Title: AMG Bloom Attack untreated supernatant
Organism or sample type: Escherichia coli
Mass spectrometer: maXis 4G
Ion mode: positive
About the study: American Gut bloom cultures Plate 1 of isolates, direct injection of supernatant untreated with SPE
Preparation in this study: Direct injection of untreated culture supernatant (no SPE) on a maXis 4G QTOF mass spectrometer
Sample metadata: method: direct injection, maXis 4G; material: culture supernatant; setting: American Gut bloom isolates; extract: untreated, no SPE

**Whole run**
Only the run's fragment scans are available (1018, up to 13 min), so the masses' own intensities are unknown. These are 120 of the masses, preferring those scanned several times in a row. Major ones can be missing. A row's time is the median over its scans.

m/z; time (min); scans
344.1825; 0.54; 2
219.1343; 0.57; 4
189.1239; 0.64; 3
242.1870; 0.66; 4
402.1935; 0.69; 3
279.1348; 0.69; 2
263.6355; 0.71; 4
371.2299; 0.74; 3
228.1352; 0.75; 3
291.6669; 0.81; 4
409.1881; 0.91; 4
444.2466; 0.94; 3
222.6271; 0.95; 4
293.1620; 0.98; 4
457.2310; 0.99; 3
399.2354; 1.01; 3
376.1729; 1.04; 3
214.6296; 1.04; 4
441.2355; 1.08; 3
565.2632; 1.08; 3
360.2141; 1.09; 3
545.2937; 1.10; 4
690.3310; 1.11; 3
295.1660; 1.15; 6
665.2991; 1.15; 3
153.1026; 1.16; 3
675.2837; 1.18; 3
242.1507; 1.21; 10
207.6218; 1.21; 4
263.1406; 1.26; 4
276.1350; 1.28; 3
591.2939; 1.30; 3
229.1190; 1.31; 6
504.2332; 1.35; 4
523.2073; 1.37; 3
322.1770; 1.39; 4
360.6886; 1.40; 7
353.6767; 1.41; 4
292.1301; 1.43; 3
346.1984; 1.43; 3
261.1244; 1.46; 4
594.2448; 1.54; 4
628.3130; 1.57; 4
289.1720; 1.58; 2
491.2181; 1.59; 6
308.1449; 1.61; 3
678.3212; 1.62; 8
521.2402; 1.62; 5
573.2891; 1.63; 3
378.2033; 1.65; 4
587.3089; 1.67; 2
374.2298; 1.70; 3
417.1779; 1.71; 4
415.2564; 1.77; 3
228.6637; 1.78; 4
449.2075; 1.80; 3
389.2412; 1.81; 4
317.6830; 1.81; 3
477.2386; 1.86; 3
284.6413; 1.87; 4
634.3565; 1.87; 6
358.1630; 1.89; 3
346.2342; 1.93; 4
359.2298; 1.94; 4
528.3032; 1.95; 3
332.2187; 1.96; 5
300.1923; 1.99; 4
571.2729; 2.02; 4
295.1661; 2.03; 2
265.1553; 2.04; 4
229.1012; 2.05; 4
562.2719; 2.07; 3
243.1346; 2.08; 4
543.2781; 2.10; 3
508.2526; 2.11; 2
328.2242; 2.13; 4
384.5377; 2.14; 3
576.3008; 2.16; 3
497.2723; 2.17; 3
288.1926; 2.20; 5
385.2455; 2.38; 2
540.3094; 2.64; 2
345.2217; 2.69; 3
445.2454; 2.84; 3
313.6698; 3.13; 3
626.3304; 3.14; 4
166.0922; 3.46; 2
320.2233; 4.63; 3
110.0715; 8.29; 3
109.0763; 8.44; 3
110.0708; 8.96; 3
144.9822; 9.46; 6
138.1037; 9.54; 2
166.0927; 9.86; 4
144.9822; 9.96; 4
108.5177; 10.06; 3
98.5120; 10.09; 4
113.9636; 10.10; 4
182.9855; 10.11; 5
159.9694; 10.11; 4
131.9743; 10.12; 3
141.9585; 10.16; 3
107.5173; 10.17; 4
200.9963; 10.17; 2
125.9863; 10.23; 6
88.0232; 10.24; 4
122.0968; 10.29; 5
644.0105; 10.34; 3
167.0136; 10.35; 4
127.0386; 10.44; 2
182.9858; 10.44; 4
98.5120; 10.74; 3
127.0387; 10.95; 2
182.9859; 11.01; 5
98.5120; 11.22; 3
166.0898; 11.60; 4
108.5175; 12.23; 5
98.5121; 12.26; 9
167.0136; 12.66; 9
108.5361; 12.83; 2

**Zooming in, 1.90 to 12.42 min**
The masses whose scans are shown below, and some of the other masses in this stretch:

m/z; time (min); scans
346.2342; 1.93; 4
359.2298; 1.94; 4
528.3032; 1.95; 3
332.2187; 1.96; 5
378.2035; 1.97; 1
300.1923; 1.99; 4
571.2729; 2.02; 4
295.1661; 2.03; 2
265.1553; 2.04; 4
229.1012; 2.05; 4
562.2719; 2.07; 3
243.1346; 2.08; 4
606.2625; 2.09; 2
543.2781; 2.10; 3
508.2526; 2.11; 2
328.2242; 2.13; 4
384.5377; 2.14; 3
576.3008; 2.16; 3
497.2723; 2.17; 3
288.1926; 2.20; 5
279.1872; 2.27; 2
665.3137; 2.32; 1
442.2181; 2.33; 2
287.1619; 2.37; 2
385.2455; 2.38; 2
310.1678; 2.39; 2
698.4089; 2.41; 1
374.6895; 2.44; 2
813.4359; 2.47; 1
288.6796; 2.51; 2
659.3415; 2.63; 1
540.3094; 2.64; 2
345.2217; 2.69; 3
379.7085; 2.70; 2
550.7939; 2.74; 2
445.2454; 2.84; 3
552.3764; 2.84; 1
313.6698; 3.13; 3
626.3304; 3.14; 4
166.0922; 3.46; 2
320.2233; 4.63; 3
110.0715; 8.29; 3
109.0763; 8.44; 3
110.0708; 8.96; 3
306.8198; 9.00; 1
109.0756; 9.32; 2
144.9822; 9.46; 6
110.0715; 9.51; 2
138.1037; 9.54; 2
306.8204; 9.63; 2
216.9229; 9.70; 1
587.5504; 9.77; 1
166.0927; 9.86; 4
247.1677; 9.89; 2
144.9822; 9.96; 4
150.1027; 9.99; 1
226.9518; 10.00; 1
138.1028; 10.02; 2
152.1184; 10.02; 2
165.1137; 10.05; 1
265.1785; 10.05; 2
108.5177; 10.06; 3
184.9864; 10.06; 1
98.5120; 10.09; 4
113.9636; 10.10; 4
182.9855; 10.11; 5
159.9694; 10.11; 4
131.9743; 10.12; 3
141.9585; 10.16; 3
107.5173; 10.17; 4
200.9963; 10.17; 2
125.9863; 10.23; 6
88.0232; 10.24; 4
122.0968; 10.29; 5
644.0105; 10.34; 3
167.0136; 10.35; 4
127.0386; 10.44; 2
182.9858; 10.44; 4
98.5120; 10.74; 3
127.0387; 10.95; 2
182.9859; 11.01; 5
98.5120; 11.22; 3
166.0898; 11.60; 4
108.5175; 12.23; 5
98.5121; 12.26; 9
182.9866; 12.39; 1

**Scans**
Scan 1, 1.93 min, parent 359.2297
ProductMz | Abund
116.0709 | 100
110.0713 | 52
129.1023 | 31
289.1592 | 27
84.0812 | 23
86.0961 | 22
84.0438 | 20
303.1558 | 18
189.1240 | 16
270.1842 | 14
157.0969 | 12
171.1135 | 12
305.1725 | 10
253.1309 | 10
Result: C16H31N4O5+; most likely C16H30N4O5 as [M+H]+. No structure assigned. This scan alone may not settle the call. Confidence 0.89.
Peaks: 84.0438 C4H6NO+ | 84.0812 C5H10N+ | 86.0961 C5H12N+ | 110.0713 C5H8N3+ | 116.0709 C5H10NO2+ | 129.1023 C6H13N2O+ | 157.0969 C7H13N2O2+ | 171.1135 C8H15N2O2+ | 189.1240 C8H17N2O3+ | 270.1842 C16H22N4+•

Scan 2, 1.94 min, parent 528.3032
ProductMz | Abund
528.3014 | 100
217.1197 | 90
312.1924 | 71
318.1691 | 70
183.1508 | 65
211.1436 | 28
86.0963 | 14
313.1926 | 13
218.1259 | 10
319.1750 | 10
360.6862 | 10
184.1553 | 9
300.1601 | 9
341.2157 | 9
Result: C24H42N5O8+; most likely C24H41N5O8 as [M+H]+. No structure assigned.

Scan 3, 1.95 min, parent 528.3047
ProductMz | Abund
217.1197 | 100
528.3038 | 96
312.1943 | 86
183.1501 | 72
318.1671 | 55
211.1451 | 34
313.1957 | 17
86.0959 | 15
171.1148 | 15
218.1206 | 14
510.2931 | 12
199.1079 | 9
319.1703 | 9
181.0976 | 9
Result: C24H42N5O8+; most likely C24H41N5O8 as [M+H]+. No structure assigned. Confidence 0.97. Likely class: Polypeptides.
Peaks: 86.0959 C5H12N+ | 181.0976 C9H13N2O2+ | 183.1501 C10H19N2O+ | 199.1079 C9H15N2O3+ | 211.1451 C11H19N2O2+ | 312.1943 C17H28O5+• | 318.1671 C13H24N3O6+ | 510.2931 C24H40N5O7+ (loss of H2O) | 528.3038 C24H42N5O8+ precursor
Structure candidates for C24H41N5O8 [M+H]+, most likely first: CC(C)CC(NC(=O)C1CCCN1)C(=O)NC(C(=O)N1CCCC1C(=O)NC(C(=O)O)C(C)O)C(C)O (in silico) (0.13) | CCC(C)C(NC(=O)C1CCCN1)C(=O)NC(C(=O)N1CCCC1C(=O)NC(C(=O)O)C(C)O)C(C)O (in silico) (0.05) | something else (0.82)

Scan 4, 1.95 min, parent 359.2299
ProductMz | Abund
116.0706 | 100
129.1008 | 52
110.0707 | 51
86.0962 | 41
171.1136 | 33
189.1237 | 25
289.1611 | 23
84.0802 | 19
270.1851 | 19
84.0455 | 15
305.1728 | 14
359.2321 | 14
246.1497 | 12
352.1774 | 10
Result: C16H31N4O5+; most likely C16H30N4O5 as [M+H]+. No structure assigned. This scan alone may not settle the call. Confidence 0.88.
Peaks: 84.0802 C5H10N+ | 86.0962 C5H12N+ | 110.0707 C5H8N3+ | 116.0706 C5H10NO2+ | 171.1136 C8H15N2O2+ | 189.1237 C8H17N2O3+ | 246.1497 C15H20NO2+ | 270.1851 C16H22N4+• | 305.1728 C16H23N3O3+• | 359.2321 C16H31N4O5+ precursor

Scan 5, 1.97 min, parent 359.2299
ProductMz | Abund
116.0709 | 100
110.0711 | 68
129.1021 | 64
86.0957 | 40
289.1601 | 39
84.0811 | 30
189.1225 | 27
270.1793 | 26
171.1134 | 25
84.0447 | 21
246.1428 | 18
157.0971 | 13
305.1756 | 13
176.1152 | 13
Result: C16H31N4O5+; most likely C16H30N4O5 as [M+H]+. No structure assigned. Confidence 0.90. Likely class: Polypeptides. This scan alone may not settle the call.
Peaks: 84.0447 C4H6NO+ | 84.0811 C5H10N+ | 86.0957 C5H12N+ | 110.0711 C5H8N3+ | 116.0709 C5H10NO2+ | 129.1021 C6H13N2O+ | 157.0971 C7H13N2O2+ | 171.1134 C8H15N2O2+

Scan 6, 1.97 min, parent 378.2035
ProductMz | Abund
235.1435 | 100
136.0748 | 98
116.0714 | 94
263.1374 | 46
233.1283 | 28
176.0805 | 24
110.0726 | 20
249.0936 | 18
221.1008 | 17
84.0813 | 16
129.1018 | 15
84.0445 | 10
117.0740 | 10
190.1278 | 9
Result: Best ion formula, uncertain: C19H28N3O5+. Confidence 0.60.
Peaks: 84.0445 C4H6NO+ | 84.0813 C5H10N+ | 116.0714 C5H10NO2+ | 129.1018 C6H13N2O+ | 233.1283 C13H17N2O2+ | 235.1435 C13H19N2O2+
Structure candidates for C19H27N3O5 [M+H]+, most likely first: Val-Tyr-Pro, CC(C)C(N)C(=O)NC(Cc1ccc(O)cc1)C(=O)N1CCCC1C(=O)O (0.20) | Tyr-Val-Pro, CC(C)C(NC(=O)C(N)Cc1ccc(O)cc1)C(=O)N1CCCC1C(=O)O (0.09) | CC(C)C(NC(=O)C(N)Cc1ccccc1O)C(=O)N1CCCC1C(=O)O (in silico) (0.03) | something else (0.68)

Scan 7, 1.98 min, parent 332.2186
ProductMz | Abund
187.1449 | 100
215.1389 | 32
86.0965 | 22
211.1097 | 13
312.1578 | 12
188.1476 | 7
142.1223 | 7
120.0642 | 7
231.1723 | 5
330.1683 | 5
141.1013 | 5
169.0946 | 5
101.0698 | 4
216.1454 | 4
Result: C15H30N3O5+; most likely C15H29N3O5 as [M+H]+. No structure assigned. This scan alone may not settle the call. Confidence 0.89.
Peaks: 86.0965 C5H12N+ | 142.1223 C8H16NO+ | 187.1449 C9H19N2O2+ | 215.1389 C10H19N2O3+

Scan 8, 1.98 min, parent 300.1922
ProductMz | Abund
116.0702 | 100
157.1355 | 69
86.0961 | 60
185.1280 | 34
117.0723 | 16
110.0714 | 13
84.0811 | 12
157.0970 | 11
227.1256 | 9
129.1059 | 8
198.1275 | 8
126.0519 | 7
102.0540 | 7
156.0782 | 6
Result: Best ion formula, uncertain: C14H26N3O4+. Confidence 0.60. Likely class: Carboxylic acids and derivatives.
Peaks: 84.0811 C5H10N+ | 86.0961 C5H12N+ | 110.0714 C5H8N3+ | 116.0702 C5H10NO2+ | 157.0970 C7H13N2O2+ | 185.1280 C9H17N2O2+
Structure candidates for C14H25N3O4 [M+H]+, most likely first: Leu-Ala-Pro, CC(C)CC(N)C(=O)NC(C)C(=O)N1CCCC1C(=O)O (0.15) | Ala-Ile-Pro, CCC(C)C(NC(=O)C(C)N)C(=O)N1CCCC1C(=O)O (0.12) | Ile-Ala-Pro, CCC(C)C(N)C(=O)NC(C)C(=O)N1CCCC1C(=O)O (0.08) | Ala-Leu-Pro, CC(C)CC(NC(=O)C(C)N)C(=O)N1CCCC1C(=O)O (0.07) | something else (0.58)

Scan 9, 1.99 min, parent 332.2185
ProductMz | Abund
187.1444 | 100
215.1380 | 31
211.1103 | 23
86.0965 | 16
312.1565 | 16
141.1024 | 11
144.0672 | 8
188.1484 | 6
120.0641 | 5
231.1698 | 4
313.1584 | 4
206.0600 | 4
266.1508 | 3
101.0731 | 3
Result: C15H30N3O5+; most likely C15H29N3O5 as [M+H]+. No structure assigned. This scan alone may not settle the call. Confidence 0.89.
Peaks: 86.0965 C5H12N+ | 141.1024 C7H13N2O+ | 187.1444 C9H19N2O2+ | 231.1698 C11H23N2O3+

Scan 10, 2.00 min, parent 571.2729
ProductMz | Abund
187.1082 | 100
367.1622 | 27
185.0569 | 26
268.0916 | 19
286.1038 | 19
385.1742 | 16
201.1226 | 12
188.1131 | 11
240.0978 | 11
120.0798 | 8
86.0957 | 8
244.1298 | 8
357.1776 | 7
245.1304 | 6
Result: C24H39N6O10+; most likely C24H38N6O10 as [M+H]+. No structure assigned. This scan alone may not settle the call. Confidence 0.78.
Peaks: 86.0957 C5H12N+ | 187.1082 C8H15N2O3+ | 240.0978 C10H14N3O4+ | 244.1298 C10H18N3O4+ | 268.0916 C9H12N6O4+• | 286.1038 C11H16N3O6+ | 357.1776 C15H25N4O6+ | 367.1622 C16H23N4O6+ | 385.1742 C18H27NO8+•

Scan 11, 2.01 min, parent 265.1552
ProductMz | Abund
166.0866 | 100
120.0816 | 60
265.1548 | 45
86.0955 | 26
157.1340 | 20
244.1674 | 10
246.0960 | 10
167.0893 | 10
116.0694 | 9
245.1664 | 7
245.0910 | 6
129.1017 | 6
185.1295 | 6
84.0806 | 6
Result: C14H21N2O3+; most likely C14H20N2O3 as [M+H]+. No structure assigned. This scan alone may not settle the call. Confidence 0.78.
Peaks: 84.0806 C5H10N+ | 120.0816 C8H10N+ | 129.1017 C6H13N2O+ | 157.1340 C8H17N2O+ | 166.0866 C9H12NO2+ (loss of C5H9NO) | 185.1295 C9H17N2O2+ (loss of C5H4O) | 265.1548 C14H21N2O3+ precursor

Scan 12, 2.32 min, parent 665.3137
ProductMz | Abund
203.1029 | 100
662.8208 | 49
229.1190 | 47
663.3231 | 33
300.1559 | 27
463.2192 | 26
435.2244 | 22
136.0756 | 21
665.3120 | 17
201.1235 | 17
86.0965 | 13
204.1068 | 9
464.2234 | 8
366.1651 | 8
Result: C30H45N6O11+; most likely C30H44N6O11 as [M+H]+. No structure assigned. Confidence 0.94.
Peaks: 86.0965 C5H12N+ | 136.0756 C8H10NO+ | 201.1235 C9H17N2O3+ | 203.1029 C8H15N2O4+ | 300.1559 C13H22N3O5+ | 665.3120 C30H45N6O11+ precursor

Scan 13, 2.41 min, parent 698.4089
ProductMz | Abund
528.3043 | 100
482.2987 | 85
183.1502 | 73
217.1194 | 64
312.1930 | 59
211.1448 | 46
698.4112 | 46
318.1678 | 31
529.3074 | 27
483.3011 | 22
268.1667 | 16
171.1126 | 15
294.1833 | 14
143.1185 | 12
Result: C32H56N7O10+; most likely C32H55N7O10 as [M+H]+. No structure assigned. Confidence 0.99.
Peaks: 143.1185 C7H15N2O+ | 171.1126 C8H15N2O2+ | 183.1502 C10H19N2O+ | 211.1448 C11H19N2O2+ | 268.1667 C13H22N3O3+ | 318.1678 C14H20N7O2+ | 482.2987 C23H40N5O6+ | 528.3043 C24H42N5O8+ | 698.4112 C32H56N7O10+ precursor

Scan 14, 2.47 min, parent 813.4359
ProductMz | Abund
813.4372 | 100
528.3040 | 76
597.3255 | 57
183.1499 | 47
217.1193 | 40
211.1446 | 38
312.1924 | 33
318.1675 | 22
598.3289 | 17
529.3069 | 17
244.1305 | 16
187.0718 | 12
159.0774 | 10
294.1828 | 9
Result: C36H61N8O13+; most likely C36H60N8O13 as [M+H]+. No structure assigned. Confidence 0.91.
Peaks: 159.0774 C6H11N2O3+ | 183.1499 C10H19N2O+ | 187.0718 C7H11N2O4+ | 211.1446 C11H19N2O2+ | 244.1305 C11H14N7+ | 294.1828 C17H26O4+• | 318.1675 C14H20N7O2+ | 528.3040 C24H42N5O8+ | 813.4372 C36H61N8O13+ precursor

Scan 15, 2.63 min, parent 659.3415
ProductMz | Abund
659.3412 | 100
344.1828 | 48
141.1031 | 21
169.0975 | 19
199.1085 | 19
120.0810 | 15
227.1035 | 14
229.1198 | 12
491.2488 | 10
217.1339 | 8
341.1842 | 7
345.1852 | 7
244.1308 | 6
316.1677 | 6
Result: C32H47N6O9+; most likely C32H46N6O9 as [M+H]+. No structure assigned. Confidence 0.97. Likely class: Carboxylic acids and derivatives.
Peaks: 120.0810 C8H10N+ | 141.1031 C7H13N2O+ | 169.0975 C8H13N2O2+ | 199.1085 C9H15N2O3+ | 217.1339 C13H17N2O+ | 229.1198 C11H13N6+ | 344.1828 C15H26N3O6+ | 659.3412 C32H47N6O9+ precursor
Structure candidates for C32H46N6O9 [M+H]+, most likely first: CC(N)C(=O)N1CCCC1C(=O)NC(Cc1ccccc1)C(=O)N1CCCC1C(=O)NC(CCC(=O)O)C(=O)NC(C(=O)O)C(C)C (in silico) (0.23) | something else (0.77)

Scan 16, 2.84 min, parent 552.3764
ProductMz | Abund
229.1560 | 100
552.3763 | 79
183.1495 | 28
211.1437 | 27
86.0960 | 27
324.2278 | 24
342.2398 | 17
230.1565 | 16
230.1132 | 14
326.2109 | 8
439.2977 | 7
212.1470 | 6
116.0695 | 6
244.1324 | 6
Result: C28H50N5O6+; most likely C28H49N5O6 as [M+H]+. No structure assigned. Confidence 0.96.
Peaks: 86.0960 C5H12N+ | 183.1495 C10H19N2O+ | 211.1437 C11H19N2O2+ | 230.1132 C9H16N3O4+ | 324.2278 C17H30N3O3+ | 342.2398 C17H32N3O4+ | 552.3763 C28H50N5O6+ precursor
Structure candidates for C28H49N5O6 [M+H]+, most likely first: CCC(C)C(N)C(=O)N1CCCC1C(=O)NC(C(=O)N1CCCC1C(=O)NC(C(=O)O)C(C)CC)C(C)CC (in silico) (0.10) | CC(C)CC(N)C(=O)N1CCCC1C(=O)NC(CC(C)C)C(=O)N1CCCC1C(=O)NC(CC(C)C)C(=O)O (0.04) | something else (0.86)

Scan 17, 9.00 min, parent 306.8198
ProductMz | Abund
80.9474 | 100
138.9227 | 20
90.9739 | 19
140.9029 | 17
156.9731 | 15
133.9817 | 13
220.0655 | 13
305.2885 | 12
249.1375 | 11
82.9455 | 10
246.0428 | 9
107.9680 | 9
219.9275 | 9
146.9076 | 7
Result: Reads as inorganic or metal-containing ion. Confidence 0.65.

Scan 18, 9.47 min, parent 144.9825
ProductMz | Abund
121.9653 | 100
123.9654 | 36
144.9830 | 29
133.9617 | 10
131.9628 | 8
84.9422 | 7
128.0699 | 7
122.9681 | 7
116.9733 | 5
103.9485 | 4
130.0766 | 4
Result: Reads as inorganic or metal-containing ion. Confidence 0.80.

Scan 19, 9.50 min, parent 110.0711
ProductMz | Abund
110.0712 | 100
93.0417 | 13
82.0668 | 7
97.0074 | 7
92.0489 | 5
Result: Best ion formula, uncertain: C5H8N3+. This scan alone may not settle the call.

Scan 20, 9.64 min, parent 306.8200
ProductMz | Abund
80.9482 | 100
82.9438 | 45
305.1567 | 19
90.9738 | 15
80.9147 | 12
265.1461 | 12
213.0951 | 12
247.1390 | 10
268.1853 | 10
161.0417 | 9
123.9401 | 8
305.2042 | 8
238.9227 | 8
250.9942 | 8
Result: Reads as inorganic or metal-containing ion. This scan alone may not settle the call. Confidence 0.74.

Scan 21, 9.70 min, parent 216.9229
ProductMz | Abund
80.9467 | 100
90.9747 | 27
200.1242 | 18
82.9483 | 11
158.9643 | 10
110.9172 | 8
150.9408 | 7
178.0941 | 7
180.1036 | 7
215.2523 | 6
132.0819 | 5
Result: Reads as salt cluster ion (C2O2ClF3Na3+). Confidence 0.97.

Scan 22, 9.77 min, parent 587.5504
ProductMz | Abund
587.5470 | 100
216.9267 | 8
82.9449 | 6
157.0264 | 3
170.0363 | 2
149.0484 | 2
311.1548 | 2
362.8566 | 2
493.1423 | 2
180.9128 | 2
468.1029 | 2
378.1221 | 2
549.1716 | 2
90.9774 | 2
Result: Composition C36H72N2NaO2+; not identified further. Another ion of the same compound would help confirm this.

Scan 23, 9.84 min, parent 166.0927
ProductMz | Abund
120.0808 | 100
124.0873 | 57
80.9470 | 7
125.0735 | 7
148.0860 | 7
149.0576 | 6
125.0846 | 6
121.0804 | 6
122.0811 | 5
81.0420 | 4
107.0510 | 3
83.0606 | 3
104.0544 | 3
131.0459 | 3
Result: No annotation.

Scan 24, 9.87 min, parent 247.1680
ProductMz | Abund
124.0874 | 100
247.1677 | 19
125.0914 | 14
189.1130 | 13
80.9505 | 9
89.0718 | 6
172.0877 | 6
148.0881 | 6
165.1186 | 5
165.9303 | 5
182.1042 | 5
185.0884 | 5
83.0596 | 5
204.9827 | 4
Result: Composition C12H19N6+; not identified further. This scan alone may not settle the call. Confidence 0.96.
Peaks: 83.0596 C4H7N2+ | 124.0874 C6H10N3+ | 172.0877 C10H10N3+ (loss of C2H9N3) | 189.1130 C10H13N4+ (loss of C2H6N2) | 247.1677 C12H19N6+ precursor

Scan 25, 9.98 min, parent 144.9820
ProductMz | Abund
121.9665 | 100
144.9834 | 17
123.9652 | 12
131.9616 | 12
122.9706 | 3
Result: Reads as inorganic or metal-containing ion. Confidence 0.80.

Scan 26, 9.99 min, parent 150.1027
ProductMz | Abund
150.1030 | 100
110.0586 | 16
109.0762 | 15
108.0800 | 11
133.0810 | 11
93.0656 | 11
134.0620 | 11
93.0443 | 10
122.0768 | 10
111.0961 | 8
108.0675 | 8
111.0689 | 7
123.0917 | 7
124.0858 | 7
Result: Composition C8H12N3+; not identified further. This scan alone may not settle the call.

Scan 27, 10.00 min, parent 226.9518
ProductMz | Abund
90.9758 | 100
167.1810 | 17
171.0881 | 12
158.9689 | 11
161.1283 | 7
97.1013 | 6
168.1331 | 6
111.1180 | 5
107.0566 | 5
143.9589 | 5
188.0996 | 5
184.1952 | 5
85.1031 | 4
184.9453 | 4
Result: Reads as salt cluster ion. This scan alone may not settle the call. Confidence 0.95.

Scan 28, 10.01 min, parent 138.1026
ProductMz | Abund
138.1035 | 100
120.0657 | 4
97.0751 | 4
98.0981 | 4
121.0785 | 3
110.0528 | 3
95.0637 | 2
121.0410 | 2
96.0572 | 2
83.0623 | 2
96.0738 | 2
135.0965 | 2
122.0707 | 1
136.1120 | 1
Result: Best ion formula, uncertain: C7H12N3+.

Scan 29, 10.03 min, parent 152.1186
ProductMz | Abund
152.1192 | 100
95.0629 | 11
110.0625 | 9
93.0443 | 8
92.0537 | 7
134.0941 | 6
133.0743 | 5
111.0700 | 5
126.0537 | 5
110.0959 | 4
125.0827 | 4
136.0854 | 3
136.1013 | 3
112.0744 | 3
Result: Best ion formula, uncertain: C8H14N3+. This scan alone may not settle the call.

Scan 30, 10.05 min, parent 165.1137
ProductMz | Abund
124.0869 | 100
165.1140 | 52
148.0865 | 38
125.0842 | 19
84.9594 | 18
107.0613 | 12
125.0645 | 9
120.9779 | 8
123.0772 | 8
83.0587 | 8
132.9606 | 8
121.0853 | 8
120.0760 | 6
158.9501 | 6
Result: Best ion formula, uncertain: C8H13N4+. Confidence 0.89.
Peaks: 107.0613 C6H7N2+ (loss of C2H6N2) | 124.0869 C6H10N3+ (loss of C2H3N) | 148.0865 C8H10N3+ (loss of NH3) | 165.1140 C8H13N4+ precursor

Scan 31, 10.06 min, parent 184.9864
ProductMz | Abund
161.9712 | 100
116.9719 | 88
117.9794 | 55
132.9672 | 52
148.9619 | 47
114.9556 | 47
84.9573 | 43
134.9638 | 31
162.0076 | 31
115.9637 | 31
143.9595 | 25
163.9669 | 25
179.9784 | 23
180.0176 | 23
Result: Reads as inorganic or metal-containing ion. Confidence 0.80.

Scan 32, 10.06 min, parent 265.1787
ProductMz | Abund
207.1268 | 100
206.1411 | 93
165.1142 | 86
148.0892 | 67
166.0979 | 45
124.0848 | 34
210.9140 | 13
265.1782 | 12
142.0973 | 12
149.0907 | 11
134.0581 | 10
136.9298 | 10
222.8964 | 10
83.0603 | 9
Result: Best ion formula, uncertain: C12H21N6O+. Another ion of the same compound would help confirm this. Confidence 0.56.
Peaks: 83.0603 C4H7N2+ | 134.0581 C6H6N4+• | 142.0973 C6H12N3O+ | 165.1142 C8H13N4+ | 166.0979 C8H12N3O+ (loss of C4H9N3) | 206.1411 C10H16N5+ (loss of C2H5NO) | 265.1782 C12H21N6O+ precursor

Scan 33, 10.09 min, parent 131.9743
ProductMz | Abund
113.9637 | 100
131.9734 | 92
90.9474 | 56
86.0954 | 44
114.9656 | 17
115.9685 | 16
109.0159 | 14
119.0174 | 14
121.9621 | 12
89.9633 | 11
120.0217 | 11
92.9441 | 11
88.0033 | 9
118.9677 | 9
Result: Reads as inorganic or metal-containing ion. Confidence 0.65.

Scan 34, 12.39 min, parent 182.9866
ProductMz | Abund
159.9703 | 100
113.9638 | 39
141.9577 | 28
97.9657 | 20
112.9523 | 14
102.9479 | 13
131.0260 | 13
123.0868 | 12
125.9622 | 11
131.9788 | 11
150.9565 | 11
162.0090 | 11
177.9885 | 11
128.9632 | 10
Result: Reads as inorganic or metal-containing ion. Confidence 0.65.

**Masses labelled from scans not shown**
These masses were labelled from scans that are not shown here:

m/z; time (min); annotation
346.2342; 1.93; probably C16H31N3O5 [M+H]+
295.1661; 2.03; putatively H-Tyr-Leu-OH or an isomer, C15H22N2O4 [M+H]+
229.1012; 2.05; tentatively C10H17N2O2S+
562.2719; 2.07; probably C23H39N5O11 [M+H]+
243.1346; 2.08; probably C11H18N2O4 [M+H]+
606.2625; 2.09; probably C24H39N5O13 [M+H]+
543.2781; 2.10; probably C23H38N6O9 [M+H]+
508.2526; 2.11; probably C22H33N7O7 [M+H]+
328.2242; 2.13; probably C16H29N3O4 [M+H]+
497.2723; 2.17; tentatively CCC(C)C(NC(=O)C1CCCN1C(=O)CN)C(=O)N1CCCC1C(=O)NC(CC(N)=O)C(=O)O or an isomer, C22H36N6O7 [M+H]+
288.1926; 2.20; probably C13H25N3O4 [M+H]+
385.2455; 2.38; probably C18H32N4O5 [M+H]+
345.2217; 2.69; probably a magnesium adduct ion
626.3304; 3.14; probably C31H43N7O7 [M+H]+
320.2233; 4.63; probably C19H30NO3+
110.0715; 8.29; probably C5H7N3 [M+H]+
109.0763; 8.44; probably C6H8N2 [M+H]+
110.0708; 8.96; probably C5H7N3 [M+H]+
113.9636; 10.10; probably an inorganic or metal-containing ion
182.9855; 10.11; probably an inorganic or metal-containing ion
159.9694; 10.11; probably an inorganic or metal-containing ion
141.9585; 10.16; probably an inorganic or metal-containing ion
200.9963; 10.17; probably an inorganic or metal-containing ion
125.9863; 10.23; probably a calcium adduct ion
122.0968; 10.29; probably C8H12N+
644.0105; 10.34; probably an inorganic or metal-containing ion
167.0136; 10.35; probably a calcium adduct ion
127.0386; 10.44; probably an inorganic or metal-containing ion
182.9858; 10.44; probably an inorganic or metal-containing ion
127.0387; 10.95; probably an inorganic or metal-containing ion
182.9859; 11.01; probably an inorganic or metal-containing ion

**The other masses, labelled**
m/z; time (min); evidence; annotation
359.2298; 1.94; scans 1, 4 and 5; probably C16H30N4O5 [M+H]+
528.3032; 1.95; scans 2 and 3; probably C24H41N5O8 [M+H]+
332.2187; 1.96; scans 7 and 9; probably C15H29N3O5 [M+H]+
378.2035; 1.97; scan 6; tentatively C19H28N3O5+
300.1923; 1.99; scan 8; tentatively C14H26N3O4+
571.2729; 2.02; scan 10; probably C24H38N6O10 [M+H]+
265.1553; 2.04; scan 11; probably C14H20N2O3 [M+H]+
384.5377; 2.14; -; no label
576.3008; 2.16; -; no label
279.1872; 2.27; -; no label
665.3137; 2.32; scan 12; probably C30H44N6O11 [M+H]+
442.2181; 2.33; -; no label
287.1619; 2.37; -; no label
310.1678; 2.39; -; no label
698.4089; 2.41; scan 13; probably C32H55N7O10 [M+H]+
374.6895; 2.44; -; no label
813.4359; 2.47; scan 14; probably C36H60N8O13 [M+H]+
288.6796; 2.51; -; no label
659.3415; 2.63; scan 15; probably C32H46N6O9 [M+H]+
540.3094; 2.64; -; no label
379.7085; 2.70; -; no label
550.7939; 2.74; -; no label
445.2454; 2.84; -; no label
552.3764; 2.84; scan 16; probably C28H49N5O6 [M+H]+
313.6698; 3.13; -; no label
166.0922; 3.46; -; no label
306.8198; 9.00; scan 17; probably an inorganic or metal-containing ion
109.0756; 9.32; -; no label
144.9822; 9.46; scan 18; probably an inorganic or metal-containing ion
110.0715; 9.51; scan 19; tentatively C5H8N3+
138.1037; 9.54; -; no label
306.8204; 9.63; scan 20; probably an inorganic or metal-containing ion
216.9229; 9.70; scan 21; probably a salt cluster ion
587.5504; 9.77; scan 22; probably C36H72N2NaO2+
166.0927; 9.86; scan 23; no label
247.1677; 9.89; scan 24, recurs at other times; probably C12H19N6+ (perhaps background, or a peak's tail)
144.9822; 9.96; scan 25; probably an inorganic or metal-containing ion
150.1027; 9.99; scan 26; probably C8H12N3+
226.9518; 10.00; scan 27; probably a salt cluster ion
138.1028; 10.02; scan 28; tentatively C7H12N3+
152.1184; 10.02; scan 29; tentatively C8H14N3+
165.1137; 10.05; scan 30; tentatively C8H13N4+
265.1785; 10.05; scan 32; tentatively C12H21N6O+
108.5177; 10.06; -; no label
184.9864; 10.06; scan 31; probably an inorganic or metal-containing ion
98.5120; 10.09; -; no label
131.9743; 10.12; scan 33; probably an inorganic or metal-containing ion
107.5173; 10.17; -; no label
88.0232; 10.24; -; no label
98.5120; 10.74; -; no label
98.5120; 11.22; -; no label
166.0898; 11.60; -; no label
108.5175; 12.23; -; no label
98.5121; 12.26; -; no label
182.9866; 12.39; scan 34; probably an inorganic or metal-containing ion